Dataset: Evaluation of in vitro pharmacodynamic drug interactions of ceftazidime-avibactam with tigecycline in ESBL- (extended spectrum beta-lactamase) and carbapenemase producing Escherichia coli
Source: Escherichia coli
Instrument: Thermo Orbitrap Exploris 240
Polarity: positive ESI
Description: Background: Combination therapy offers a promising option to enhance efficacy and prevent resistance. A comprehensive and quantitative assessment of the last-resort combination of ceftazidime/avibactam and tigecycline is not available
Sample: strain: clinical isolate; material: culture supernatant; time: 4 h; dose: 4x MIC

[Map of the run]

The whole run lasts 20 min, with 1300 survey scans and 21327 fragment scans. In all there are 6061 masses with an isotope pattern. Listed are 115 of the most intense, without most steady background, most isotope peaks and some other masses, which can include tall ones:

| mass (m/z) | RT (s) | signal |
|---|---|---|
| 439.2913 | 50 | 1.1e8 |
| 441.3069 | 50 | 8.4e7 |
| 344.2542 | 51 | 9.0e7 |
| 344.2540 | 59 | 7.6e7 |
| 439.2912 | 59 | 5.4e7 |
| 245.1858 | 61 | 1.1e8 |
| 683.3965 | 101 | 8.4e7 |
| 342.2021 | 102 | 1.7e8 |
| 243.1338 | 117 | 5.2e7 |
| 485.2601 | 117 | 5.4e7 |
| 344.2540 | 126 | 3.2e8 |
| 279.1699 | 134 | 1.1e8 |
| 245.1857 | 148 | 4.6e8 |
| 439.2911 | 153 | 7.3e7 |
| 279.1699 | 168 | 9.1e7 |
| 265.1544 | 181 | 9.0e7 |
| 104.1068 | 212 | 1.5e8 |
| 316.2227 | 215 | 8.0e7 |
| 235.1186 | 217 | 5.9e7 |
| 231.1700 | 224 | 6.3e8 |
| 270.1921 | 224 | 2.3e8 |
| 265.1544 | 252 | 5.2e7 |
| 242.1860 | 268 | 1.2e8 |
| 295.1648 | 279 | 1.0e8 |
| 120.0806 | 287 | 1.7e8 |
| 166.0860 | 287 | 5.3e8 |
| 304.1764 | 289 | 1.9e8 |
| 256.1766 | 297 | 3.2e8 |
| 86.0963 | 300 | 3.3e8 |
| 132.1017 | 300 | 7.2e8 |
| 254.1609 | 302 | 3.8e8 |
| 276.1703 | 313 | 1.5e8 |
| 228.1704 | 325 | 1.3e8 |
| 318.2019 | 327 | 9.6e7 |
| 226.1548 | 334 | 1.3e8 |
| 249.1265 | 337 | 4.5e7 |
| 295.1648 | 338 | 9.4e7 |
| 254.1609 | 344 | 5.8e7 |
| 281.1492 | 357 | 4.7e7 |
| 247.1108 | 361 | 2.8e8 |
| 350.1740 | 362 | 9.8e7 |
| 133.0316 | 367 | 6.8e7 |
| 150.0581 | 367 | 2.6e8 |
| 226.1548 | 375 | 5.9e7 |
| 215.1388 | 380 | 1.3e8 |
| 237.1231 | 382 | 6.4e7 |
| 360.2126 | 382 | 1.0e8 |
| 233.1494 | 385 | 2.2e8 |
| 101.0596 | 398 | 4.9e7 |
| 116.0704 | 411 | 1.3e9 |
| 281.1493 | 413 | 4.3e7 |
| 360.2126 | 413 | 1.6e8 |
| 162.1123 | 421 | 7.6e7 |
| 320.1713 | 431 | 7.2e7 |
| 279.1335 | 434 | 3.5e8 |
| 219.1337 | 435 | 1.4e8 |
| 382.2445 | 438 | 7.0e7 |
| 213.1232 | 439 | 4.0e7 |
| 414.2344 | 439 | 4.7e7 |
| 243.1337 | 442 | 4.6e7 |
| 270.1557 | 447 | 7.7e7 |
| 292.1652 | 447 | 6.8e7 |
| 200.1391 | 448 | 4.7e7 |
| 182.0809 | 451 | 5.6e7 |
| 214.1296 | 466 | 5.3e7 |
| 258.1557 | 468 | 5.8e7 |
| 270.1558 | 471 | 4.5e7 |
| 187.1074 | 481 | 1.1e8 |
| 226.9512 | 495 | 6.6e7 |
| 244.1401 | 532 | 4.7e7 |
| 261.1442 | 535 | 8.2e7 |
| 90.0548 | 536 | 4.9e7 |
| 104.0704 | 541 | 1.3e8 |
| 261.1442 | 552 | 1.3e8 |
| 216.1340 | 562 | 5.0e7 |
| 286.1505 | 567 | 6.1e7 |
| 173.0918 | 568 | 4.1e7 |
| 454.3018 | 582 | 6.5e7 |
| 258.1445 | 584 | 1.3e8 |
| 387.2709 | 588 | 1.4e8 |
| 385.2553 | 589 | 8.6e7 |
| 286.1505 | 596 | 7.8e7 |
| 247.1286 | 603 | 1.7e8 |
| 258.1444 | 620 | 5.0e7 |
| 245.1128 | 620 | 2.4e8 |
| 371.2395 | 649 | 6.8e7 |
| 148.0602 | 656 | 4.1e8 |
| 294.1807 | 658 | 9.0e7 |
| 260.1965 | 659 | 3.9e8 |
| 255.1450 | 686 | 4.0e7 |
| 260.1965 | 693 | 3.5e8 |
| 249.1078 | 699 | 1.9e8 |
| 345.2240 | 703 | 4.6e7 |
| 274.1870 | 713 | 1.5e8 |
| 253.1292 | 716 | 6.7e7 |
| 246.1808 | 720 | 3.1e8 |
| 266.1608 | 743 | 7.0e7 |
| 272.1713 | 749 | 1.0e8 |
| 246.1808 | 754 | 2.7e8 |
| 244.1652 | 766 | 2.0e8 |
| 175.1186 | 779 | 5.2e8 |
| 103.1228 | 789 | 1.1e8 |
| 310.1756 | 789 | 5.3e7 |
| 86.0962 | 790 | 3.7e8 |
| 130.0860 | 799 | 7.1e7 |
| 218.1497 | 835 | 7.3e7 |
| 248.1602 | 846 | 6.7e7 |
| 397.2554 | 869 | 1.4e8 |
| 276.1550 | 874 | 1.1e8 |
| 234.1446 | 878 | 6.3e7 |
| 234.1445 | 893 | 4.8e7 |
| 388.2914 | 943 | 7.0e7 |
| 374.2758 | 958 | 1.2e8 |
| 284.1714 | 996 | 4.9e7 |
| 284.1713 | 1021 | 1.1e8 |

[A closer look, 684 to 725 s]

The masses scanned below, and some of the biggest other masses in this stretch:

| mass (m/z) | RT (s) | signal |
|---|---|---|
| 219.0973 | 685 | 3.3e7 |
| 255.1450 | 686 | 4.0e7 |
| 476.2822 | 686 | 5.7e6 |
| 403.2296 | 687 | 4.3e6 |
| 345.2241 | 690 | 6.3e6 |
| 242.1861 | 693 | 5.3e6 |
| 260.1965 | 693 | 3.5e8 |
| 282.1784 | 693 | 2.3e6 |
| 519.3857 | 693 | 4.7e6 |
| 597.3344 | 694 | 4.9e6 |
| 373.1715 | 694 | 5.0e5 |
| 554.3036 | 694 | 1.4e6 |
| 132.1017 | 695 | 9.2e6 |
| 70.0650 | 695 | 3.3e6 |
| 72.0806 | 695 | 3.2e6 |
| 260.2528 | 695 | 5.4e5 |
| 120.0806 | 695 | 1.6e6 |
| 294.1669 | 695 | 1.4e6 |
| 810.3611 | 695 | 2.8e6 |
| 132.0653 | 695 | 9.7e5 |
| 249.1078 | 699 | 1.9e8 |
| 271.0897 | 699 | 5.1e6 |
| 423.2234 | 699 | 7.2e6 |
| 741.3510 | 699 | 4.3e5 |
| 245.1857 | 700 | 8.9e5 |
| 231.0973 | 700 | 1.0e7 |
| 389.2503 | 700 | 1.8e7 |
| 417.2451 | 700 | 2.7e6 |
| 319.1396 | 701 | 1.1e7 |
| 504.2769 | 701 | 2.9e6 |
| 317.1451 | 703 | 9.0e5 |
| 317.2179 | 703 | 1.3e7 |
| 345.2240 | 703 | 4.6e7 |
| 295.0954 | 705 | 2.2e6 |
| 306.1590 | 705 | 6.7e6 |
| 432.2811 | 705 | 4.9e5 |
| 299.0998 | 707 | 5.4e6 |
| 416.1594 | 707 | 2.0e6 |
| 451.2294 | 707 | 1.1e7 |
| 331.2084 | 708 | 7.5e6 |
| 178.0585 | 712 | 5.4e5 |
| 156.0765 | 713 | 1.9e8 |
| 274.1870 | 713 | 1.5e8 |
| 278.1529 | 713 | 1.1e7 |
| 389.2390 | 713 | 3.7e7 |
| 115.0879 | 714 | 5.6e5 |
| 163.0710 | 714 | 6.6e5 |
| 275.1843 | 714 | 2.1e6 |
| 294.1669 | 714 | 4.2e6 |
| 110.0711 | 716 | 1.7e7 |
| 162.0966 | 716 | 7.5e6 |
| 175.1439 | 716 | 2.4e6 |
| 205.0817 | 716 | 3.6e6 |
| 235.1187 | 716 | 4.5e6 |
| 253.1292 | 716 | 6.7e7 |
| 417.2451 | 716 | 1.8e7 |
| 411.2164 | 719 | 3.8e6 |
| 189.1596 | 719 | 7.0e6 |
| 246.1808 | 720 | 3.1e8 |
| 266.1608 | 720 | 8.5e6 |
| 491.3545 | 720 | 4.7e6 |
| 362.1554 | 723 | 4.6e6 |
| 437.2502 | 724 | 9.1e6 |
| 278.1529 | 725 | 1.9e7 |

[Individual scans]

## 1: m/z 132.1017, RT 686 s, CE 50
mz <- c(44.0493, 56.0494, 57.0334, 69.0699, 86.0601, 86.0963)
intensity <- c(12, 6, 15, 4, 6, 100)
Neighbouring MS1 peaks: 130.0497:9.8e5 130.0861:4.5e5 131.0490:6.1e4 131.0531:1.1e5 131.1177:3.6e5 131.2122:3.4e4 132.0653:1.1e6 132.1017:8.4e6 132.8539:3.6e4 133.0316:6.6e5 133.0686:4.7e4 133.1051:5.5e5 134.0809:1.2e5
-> Tentative: Leucine (C6H13NO2, [M+H]+), CC(C)CC(N)C(=O)O, or a close isomer. Alternative with the same formula: Norleucine (CCCCC(N)C(=O)O). (Carboxylic acids and derivatives).
Assigned peaks: 86.0963: C5H12N+ (loss of CH2O2) | 69.0699: C5H9+ (loss of CH5NO2) | 44.0493: C2H6N+ (loss of C4H8O2)

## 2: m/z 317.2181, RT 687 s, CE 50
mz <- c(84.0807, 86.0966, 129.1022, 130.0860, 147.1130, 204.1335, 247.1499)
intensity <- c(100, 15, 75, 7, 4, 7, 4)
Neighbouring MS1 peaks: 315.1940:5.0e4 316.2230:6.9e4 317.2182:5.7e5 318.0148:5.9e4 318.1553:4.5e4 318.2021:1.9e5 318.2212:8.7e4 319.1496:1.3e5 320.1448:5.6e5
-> Ion C14H29N4O4+, likely [M+H]+ of C14H28N4O4; structure open. Likely class: Polypeptides.
Assigned peaks: 204.1335: C8H18N3O3+ | 147.1130: C6H15N2O2+ | 130.0860: C6H12NO2+ | 129.1022: C6H13N2O+ | 86.0966: C5H12N+ | 84.0807: C5H10N+

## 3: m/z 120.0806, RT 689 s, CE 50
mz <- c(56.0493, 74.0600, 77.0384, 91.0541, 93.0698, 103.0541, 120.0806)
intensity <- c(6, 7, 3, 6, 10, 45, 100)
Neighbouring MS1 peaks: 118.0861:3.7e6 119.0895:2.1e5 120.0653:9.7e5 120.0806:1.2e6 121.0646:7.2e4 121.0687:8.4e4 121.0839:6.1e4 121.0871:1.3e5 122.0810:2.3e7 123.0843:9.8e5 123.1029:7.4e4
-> The ion is C8H10N+. May be an in-source fragment.
Assigned peaks: 120.0806: C8H10N+ precursor | 103.0541: C8H7+ (loss of NH3) | 93.0698: C7H9+ (loss of HCN) | 91.0541: C7H7+ (loss of CH3N) | 77.0384: C6H5+ (loss of C2H5N) | 56.0493: C3H6N+ (loss of C5H4)

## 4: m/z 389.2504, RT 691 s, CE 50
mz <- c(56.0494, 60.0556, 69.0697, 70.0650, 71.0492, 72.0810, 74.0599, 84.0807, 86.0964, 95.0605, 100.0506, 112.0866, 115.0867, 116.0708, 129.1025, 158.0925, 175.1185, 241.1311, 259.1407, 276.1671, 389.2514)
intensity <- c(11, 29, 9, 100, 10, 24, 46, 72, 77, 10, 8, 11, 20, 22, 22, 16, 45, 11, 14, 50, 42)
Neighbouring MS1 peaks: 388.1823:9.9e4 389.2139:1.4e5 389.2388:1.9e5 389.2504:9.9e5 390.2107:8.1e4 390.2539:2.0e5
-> Tentatively Ile-Thr-Arg, CCC(C)C(N)C(=O)NC(C(=O)NC(CCCN=C(N)N)C(=O)O)C(C)O or a related isomer (C16H32N6O5, [M+H]+). Likely class: Polypeptides.
Assigned peaks: 389.2514: C16H33N6O5+ precursor | 276.1671: C10H22N5O4+ | 259.1407: C10H19N4O4+ | 175.1185: C6H15N4O2+ | 158.0925: C6H12N3O2+ | 129.1025: C6H13N2O+ | 116.0708: C5H10NO2+ | 115.0867: C5H11N2O+ | 112.0866: C5H10N3+ | 100.0506: C3H6N3O+ | 95.0605: C5H7N2+ | 86.0964: C5H12N+ | 84.0807: C5H10N+ | 74.0599: C3H8NO+ | 72.0810: C4H10N+ | 71.0492: C4H7O+ | 70.0650: C4H8N+ | 69.0697: C5H9+ | 56.0494: C3H6N+
Possible structures for C16H32N6O5 [M+H]+ (probability): Ile-Thr-Arg, CCC(C)C(N)C(=O)NC(C(=O)NC(CCCN=C(N)N)C(=O)O)C(C)O: 0.33 | leucylthreonylarginine, CC(C)CC(N)C(=O)NC(C(=O)NC(CCCN=C(N)N)C(=O)O)C(C)O: 0.03 | something else: 0.64

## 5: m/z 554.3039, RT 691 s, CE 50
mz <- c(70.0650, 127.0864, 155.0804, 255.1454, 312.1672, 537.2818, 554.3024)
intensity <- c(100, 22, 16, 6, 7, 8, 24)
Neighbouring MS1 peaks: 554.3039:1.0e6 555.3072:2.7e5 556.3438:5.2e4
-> Tentatively CC(NC(=O)C1CCCN1C(=O)CN)C(=O)NCC(=O)N1CCCC1C(=O)NC(CCCN=C(N)N)C(=O)O or a related isomer (C23H39N9O7, [M+H]+). Likely class: Polypeptides.
Assigned peaks: 554.3024: C23H40N9O7+ precursor | 312.1672: C13H22N5O4+ | 255.1454: C11H19N4O3+ | 155.0804: C5H9N5O+• | 127.0864: C6H11N2O+ | 70.0650: C4H8N+
Possible structures for C23H39N9O7 [M+H]+ (probability): CC(NC(=O)C1CCCN1C(=O)CN)C(=O)NCC(=O)N1CCCC1C(=O)NC(CCCN=C(N)N)C(=O)O: 0.33 | something else: 0.67

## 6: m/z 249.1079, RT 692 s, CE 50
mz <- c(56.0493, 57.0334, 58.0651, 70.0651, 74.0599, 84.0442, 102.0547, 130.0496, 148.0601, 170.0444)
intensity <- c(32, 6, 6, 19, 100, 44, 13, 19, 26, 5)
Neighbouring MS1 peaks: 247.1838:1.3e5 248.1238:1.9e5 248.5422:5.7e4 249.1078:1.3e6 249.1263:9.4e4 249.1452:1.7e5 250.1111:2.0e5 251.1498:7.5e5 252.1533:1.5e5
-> [M+H]+ of C9H16N2O6; probably Thr-Glu, CC(O)C(N)C(=O)NC(CCC(=O)O)C(=O)O or a near isomer. Likely class: Carboxylic acids and derivatives.
Assigned peaks: 170.0444: C7H8NO4+ | 148.0601: C5H10NO4+ | 130.0496: C5H8NO3+ | 102.0547: C4H8NO2+ | 84.0442: C4H6NO+ | 74.0599: C3H8NO+ | 70.0651: C4H8N+ | 58.0651: C3H8N+ | 57.0334: C3H5O+ | 56.0493: C3H6N+

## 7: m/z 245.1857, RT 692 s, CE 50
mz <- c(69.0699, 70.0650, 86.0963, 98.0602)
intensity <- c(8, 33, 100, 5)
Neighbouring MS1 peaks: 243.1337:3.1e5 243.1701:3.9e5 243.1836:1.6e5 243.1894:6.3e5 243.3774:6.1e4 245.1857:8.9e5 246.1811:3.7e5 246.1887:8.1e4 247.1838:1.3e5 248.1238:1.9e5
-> Tentatively H-Leu-Ile-OH, CCC(C)C(NC(=O)C(N)CC(C)C)C(=O)O or a related isomer (C12H24N2O3, [M+H]+). Likely class: Carboxylic acids and derivatives.
Assigned peaks: 98.0602: C5H8NO+ | 86.0963: C5H12N+ | 70.0650: C4H8N+ | 69.0699: C5H9+

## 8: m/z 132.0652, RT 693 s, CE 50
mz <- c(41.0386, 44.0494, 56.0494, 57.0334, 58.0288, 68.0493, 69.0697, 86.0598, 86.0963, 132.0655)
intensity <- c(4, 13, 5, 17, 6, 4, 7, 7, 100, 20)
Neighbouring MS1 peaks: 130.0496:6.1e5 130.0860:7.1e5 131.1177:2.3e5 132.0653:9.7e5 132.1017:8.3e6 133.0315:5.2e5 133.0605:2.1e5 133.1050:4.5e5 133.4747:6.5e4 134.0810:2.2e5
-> The ion is C5H10NO3+. Much of the strong signal is not assigned to this ion. The spectrum may be mixed.

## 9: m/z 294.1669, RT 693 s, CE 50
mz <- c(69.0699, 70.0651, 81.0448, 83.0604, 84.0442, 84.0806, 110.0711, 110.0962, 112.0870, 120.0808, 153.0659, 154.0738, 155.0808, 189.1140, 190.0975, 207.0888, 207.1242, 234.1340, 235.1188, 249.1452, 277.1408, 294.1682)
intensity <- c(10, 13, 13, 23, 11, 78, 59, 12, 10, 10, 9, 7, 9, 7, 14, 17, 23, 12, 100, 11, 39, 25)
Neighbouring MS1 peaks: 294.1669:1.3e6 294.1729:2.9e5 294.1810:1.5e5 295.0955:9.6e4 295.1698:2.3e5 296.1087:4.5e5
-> Tentative composition C12H20N7O2+.
Assigned peaks: 294.1682: C12H20N7O2+ precursor | 277.1408: C12H17N6O2+ (loss of NH3) | 249.1452: C11H17N6O+ (loss of CH3NO) | 235.1188: C11H15N4O2+ (loss of CH5N3) | 234.1340: C11H16N5O+ (loss of CH4N2O) | 207.1242: C10H15N4O+ (loss of C2H5N3O) | 190.0975: C10H12N3O+ | 189.1140: C10H13N4+ | 155.0808: C7H11N2O2+ | 153.0659: C7H9N2O2+ | 120.0808: C8H10N+ | 112.0870: C5H10N3+ | 110.0962: C7H12N+ | 110.0711: C5H8N3+ | 84.0806: C5H10N+ | 84.0442: C4H6NO+ | 83.0604: C4H7N2+ | 81.0448: C4H5N2+ | 70.0651: C4H8N+ | 69.0699: C5H9+

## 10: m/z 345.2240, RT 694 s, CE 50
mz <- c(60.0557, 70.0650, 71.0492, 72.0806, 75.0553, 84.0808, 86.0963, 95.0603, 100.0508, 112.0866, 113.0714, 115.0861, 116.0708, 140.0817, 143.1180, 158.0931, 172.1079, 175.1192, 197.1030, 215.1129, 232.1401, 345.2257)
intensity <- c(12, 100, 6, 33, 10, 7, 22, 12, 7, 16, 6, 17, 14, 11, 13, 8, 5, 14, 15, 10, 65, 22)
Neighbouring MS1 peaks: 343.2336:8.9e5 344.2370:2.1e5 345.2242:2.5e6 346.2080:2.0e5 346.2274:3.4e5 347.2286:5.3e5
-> Tentatively Gly-Arg-Ile, CCC(C)C(NC(=O)C(CCCN=C(N)N)NC(=O)CN)C(=O)O or a related isomer (C14H28N6O4, [M+H]+). Likely class: Polypeptides.
Assigned peaks: 345.2257: C14H29N6O4+ precursor | 232.1401: C8H18N5O3+ | 215.1129: C8H15N4O3+ | 197.1030: C8H13N4O2+ | 175.1192: C6H15N4O2+ | 172.1079: C7H14N3O2+ | 158.0931: C6H12N3O2+ | 143.1180: C7H15N2O+ | 140.0817: C6H10N3O+ | 116.0708: C5H10NO2+ | 115.0861: C5H11N2O+ | 113.0714: C5H9N2O+ | 112.0866: C5H10N3+ | 100.0508: C3H6N3O+ | 95.0603: C5H7N2+ | 86.0963: C5H12N+ | 84.0808: C5H10N+ | 75.0553: C2H7N2O+ | 72.0806: C4H10N+ | 71.0492: C4H7O+ | 70.0650: C4H8N+

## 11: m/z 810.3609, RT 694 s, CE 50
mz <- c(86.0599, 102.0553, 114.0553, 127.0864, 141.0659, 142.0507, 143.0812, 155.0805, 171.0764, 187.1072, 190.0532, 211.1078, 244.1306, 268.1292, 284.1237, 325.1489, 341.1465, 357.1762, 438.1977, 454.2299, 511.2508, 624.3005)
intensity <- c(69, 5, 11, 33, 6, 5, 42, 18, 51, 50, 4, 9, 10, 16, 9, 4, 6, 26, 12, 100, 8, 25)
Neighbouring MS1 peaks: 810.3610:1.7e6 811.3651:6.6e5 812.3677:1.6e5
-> Ion C34H52N9O14+, likely [M+H]+ of C34H51N9O14; structure open.
Assigned peaks: 341.1465: C15H17N8O2+ | 325.1489: C13H25O9+ | 284.1237: C12H18N3O5+ | 268.1292: C12H18N3O4+ | 244.1306: C11H14N7+ | 211.1078: C10H15N2O3+ | 187.1072: C8H15N2O3+ | 171.0764: C7H11N2O3+ | 155.0805: C7H11N2O2+ | 143.0812: C6H11N2O2+ | 142.0507: C6H8NO3+ | 141.0659: C6H9N2O2+ | 127.0864: C6H11N2O+ | 114.0553: C5H8NO2+ | 102.0553: C4H8NO2+ | 86.0599: C4H8NO+
Possible structures for C34H51N9O14 [M+H]+ (probability): CC(NC(=O)C1CCCN1C(=O)CNC(=O)C1CC(O)CN1C(=O)C1CCCN1C(=O)CNC(=O)C1CC(O)CN1C(=O)C(CCC(=O)O)NC(=O)CN)C(=O)O (in silico): 0.14 | something else: 0.86

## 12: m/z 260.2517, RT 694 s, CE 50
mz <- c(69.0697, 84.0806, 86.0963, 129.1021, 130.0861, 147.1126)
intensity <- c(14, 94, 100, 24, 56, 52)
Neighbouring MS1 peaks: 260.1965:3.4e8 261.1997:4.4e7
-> Not annotated. The spectrum may be mixed.

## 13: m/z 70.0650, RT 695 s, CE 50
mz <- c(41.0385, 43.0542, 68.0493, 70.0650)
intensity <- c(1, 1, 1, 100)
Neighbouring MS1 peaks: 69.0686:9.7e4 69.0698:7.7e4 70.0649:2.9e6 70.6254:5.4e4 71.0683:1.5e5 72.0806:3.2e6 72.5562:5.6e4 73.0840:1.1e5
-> The ion is C4H8N+. May be an in-source fragment.
Assigned peaks: 70.0650: C4H8N+ precursor | 43.0542: C3H7+ (loss of HCN) | 41.0385: C3H5+ (loss of CH3N)

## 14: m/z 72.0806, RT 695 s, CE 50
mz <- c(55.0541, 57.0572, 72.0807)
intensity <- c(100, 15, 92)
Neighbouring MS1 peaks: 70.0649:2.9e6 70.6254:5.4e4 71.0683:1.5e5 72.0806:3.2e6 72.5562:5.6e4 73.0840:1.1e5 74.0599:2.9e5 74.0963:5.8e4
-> The ion is C4H10N+. May be an in-source fragment.
Assigned peaks: 72.0807: C4H10N+ precursor | 55.0541: C4H7+ (loss of NH3)

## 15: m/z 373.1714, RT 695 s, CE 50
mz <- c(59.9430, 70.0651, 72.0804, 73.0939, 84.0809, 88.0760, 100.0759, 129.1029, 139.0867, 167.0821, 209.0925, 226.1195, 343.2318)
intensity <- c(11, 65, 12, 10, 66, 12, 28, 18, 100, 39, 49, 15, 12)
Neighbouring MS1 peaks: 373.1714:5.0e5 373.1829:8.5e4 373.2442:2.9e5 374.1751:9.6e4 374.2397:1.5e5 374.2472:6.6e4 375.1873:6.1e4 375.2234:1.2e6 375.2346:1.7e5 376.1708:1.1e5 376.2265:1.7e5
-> Tentative composition C15H25N4O7+.
Assigned peaks: 226.1195: C12H18O4+• | 209.0925: C10H13N2O3+ | 167.0821: C8H11N2O2+ | 139.0867: C7H11N2O+ | 129.1029: C6H13N2O+ | 100.0759: C5H10NO+ | 88.0760: C4H10NO+ | 84.0809: C5H10N+ | 72.0804: C4H10N+ | 70.0651: C4H8N+

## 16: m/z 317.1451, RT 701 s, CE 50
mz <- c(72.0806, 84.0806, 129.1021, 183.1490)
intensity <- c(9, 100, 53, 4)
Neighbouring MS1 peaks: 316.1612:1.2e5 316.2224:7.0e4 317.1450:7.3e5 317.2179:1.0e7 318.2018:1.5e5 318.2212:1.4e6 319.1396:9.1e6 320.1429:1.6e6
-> The ion is C12H21N4O6+. Another ion of the same compound would help confirm this.
Assigned peaks: 183.1490: C10H19N2O+ | 129.1021: C6H13N2O+ | 84.0806: C5H10N+ | 72.0806: C4H10N+

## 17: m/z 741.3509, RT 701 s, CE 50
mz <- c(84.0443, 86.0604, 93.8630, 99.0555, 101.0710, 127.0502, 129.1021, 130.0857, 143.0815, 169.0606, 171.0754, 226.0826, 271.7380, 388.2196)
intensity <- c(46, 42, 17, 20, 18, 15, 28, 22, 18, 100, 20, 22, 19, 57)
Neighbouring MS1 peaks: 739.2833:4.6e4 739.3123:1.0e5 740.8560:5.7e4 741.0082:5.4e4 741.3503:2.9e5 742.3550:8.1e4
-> Small ions: 169.0606 C7H9N2O3+, 143.0815 C6H11N2O2+, 130.0857 C6H12NO2+, 129.1021 C6H13N2O+, 127.0502 C5H7N2O2+, 101.0710 C4H9N2O+, 99.0555 C4H7N2O+, 86.0604 C4H8NO+, 84.0443 C4H6NO+.

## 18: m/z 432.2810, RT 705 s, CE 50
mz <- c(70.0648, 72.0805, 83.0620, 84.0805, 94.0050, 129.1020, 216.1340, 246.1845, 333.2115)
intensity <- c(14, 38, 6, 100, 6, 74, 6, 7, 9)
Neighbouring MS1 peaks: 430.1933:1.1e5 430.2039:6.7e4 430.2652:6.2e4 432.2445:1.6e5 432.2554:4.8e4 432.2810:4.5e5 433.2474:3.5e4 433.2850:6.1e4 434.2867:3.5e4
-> Ion C19H38N5O6+, likely [M+H]+ of C19H37N5O6; structure open. Likely class: Polypeptides.
Assigned peaks: 246.1845: C16H24NO+ | 216.1340: C9H18N3O3+ | 129.1020: C6H13N2O+ | 84.0805: C5H10N+ | 72.0805: C4H10N+ | 70.0648: C4H8N+

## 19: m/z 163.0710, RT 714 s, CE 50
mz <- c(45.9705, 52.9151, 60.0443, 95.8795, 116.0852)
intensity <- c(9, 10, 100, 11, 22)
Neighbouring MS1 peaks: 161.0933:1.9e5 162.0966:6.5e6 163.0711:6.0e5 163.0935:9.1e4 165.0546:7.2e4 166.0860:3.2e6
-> Ion C5H11N2O4+, likely [M+H]+ of C5H10N2O4; structure open.
Assigned peaks: 60.0443: C2H6NO+
Possible structures for C5H10N2O4 [M+H]+ (probability): Glycyl-serine, NCC(=O)NC(CO)C(=O)O: 0.06 | Serylglycine, NC(CO)C(=O)NCC(=O)O: 0.04 | O=NN(CCCO)CC(=O)O (in silico): 0.04 | something else: 0.86

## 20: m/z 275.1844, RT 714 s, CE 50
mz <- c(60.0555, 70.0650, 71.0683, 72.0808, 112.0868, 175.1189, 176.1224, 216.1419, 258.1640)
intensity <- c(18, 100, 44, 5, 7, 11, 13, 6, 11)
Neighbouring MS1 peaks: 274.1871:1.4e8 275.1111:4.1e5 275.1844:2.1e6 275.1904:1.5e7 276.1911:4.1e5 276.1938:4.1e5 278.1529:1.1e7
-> Small ions: 112.0868 C5H10N3+, 72.0808 C4H10N+, 70.0650 C4H8N+. The spectrum may be mixed.

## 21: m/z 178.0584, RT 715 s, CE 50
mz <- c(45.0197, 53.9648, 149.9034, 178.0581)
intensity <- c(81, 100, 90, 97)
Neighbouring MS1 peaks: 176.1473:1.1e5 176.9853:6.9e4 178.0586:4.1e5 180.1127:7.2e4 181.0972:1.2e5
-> The ion is C6H9N3NaO2+. Another ion of the same compound would help confirm this. Much of the strong signal is not assigned to this ion.

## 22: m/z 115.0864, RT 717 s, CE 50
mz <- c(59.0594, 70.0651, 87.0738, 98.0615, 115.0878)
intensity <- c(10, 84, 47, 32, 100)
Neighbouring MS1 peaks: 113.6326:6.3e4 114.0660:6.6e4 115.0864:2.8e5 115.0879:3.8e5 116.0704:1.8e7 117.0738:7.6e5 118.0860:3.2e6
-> The ion is C5H11N2O+. Likely class: Carboxylic acids and derivatives. This scan alone may not settle the call.
Assigned peaks: 115.0878: C5H11N2O+ precursor | 70.0651: C4H8N+ (loss of CH3NO) | 59.0594: C2H7N2+ (loss of C3H4O)
Possible structures (probability): 3-aminopiperidin-2-one, NC1CCCNC1=O as [M+H]+: 0.31 | Ornithine, NCCCC(N)C(=O)O as [M+H-H2O]+: 0.25 | prolinamide, NC(=O)C1CCCN1 as [M+H]+: 0.06 | something else: 0.38

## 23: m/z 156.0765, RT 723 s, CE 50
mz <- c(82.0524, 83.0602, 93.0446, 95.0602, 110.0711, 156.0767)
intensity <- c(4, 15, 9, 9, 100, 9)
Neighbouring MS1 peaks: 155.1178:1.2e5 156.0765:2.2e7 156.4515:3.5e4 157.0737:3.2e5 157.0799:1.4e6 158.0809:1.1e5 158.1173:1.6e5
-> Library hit: histidine; C6H9N3O2; [M+H]+; NC(Cc1cnc[nH]1)C(=O)O. Compound class: Organic acids and derivatives > Carboxylic acids and derivatives.
Assigned peaks: 156.0767: C6H10N3O2+ precursor | 110.0711: C5H8N3+ histidine immonium | 95.0602: C5H7N2+ (loss of CH3NO2) | 93.0446: C5H5N2+ (loss of CH5NO2) | 83.0602: C4H7N2+ (*Cc1cnc[nH]1)

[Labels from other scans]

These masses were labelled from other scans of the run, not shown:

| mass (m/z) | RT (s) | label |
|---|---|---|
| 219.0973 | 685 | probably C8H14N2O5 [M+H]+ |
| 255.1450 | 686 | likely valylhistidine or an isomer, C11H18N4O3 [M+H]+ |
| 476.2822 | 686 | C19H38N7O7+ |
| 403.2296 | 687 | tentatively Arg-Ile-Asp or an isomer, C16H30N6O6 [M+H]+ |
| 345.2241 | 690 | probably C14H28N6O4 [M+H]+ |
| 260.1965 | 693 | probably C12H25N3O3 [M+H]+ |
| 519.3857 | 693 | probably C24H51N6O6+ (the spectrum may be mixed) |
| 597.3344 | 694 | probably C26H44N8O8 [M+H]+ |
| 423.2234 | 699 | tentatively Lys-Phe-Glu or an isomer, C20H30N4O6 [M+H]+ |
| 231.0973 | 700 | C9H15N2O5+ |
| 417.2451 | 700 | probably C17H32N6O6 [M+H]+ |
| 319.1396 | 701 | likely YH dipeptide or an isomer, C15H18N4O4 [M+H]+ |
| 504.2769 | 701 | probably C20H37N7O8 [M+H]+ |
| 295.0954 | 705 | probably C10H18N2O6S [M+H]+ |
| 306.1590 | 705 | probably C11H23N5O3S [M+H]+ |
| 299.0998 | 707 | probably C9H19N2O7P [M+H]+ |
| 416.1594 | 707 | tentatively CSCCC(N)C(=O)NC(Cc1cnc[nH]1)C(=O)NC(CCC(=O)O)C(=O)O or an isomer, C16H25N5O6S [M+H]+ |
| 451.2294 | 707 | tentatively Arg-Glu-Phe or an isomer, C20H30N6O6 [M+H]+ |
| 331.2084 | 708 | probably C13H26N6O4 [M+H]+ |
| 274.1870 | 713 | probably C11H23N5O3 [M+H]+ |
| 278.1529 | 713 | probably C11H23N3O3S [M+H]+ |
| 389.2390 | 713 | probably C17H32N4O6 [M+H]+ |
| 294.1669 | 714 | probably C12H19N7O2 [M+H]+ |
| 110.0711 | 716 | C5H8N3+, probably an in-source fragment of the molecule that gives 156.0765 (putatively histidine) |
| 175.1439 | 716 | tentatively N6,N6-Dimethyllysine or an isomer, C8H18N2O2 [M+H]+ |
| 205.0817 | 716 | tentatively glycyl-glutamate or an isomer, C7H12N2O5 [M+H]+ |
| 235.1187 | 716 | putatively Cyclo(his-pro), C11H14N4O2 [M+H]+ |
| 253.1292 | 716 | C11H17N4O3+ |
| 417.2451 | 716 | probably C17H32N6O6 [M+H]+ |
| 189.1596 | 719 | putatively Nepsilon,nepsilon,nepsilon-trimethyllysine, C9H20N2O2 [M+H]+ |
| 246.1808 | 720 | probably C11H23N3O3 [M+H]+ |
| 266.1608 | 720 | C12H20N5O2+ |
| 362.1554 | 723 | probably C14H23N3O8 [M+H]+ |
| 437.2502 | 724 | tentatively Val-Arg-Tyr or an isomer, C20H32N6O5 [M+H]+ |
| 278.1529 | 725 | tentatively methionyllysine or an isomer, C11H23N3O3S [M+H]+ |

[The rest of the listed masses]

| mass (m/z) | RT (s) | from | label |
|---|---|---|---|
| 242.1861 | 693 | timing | probably [M+H-H2O]+ of the molecule that gives 260.1965 (C12H25N3O3) |
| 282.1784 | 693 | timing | probably [M+Na]+ of the molecule that gives 260.1965 (C12H25N3O3) |
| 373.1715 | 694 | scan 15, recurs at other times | tentatively C15H25N4O7+ (perhaps background, or a peak's tail) |
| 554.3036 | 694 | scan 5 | tentatively CC(NC(=O)C1CCCN1C(=O)CN)C(=O)NCC(=O)N1CCCC1C(=O)NC(CCCN=C(N)N)C(=O)O or an isomer, C23H39N9O7 [M+H]+ |
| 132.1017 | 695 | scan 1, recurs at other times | tentatively Leucine or an isomer, C6H13NO2 [M+H]+ (perhaps background, or a peak's tail) |
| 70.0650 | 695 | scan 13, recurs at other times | C4H8N+ (perhaps background, or a peak's tail) |
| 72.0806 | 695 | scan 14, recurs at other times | C4H10N+ (perhaps background, or a peak's tail) |
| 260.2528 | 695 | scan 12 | unknown |
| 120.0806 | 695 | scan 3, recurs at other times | C8H10N+ (perhaps background, or a peak's tail) |
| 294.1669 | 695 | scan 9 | tentatively C12H20N7O2+ |
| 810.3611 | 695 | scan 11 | probably C34H51N9O14 [M+H]+ |
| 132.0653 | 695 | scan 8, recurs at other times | probably C5H10NO3+ (the spectrum may be mixed) (perhaps background, or a peak's tail) |
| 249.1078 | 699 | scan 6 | likely Thr-Glu or an isomer, C9H16N2O6 [M+H]+ |
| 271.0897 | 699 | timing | probably [M+Na]+ of the molecule that gives 249.1078 (likely Thr-Glu or an isomer) |
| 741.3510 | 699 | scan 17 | unknown |
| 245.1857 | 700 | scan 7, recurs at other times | tentatively H-Leu-Ile-OH or an isomer, C12H24N2O3 [M+H]+ (perhaps background, or a peak's tail) |
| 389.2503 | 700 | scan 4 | tentatively Ile-Thr-Arg or an isomer, C16H32N6O5 [M+H]+ |
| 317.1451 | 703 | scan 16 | probably C12H21N4O6+ |
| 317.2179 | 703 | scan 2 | probably C14H28N4O4 [M+H]+ |
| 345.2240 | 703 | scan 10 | tentatively Gly-Arg-Ile or an isomer, C14H28N6O4 [M+H]+ |
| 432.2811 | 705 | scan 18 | probably C19H37N5O6 [M+H]+ |
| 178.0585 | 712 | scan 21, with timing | probably [M+Na]+ of the molecule that gives 156.0765 (putatively histidine) |
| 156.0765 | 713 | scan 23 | putatively histidine, C6H9N3O2 [M+H]+ |
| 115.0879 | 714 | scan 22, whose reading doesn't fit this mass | unknown |
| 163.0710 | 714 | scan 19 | probably C5H10N2O4 [M+H]+ |
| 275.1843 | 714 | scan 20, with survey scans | probably an isotope peak of 274.1870 |
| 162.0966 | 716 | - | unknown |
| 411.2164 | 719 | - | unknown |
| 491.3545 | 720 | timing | probably [2M+H]+ of the molecule that gives 246.1808 (C11H23N3O3) |

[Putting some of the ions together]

- At 693 s, 3 masses probably come from one molecule, C12H25N3O3: 260.1965 [M+H]+, 282.1784 [M+Na]+ and 242.1861 [M+H-H2O]+.
- At 699 s, 2 masses probably come from one molecule, likely Thr-Glu or an isomer (C9H16N2O6): 249.1078 [M+H]+ and 271.0897 [M+Na]+.
- At 713 s, 3 masses probably come from one molecule, putatively histidine (C6H9N3O2): 156.0765 [M+H]+, 178.0585 [M+Na]+ and 110.0711 fragment.
- At 720 s, 2 masses probably come from one molecule, C11H23N3O3: 246.1808 [M+H]+ and 491.3545 [2M+H]+.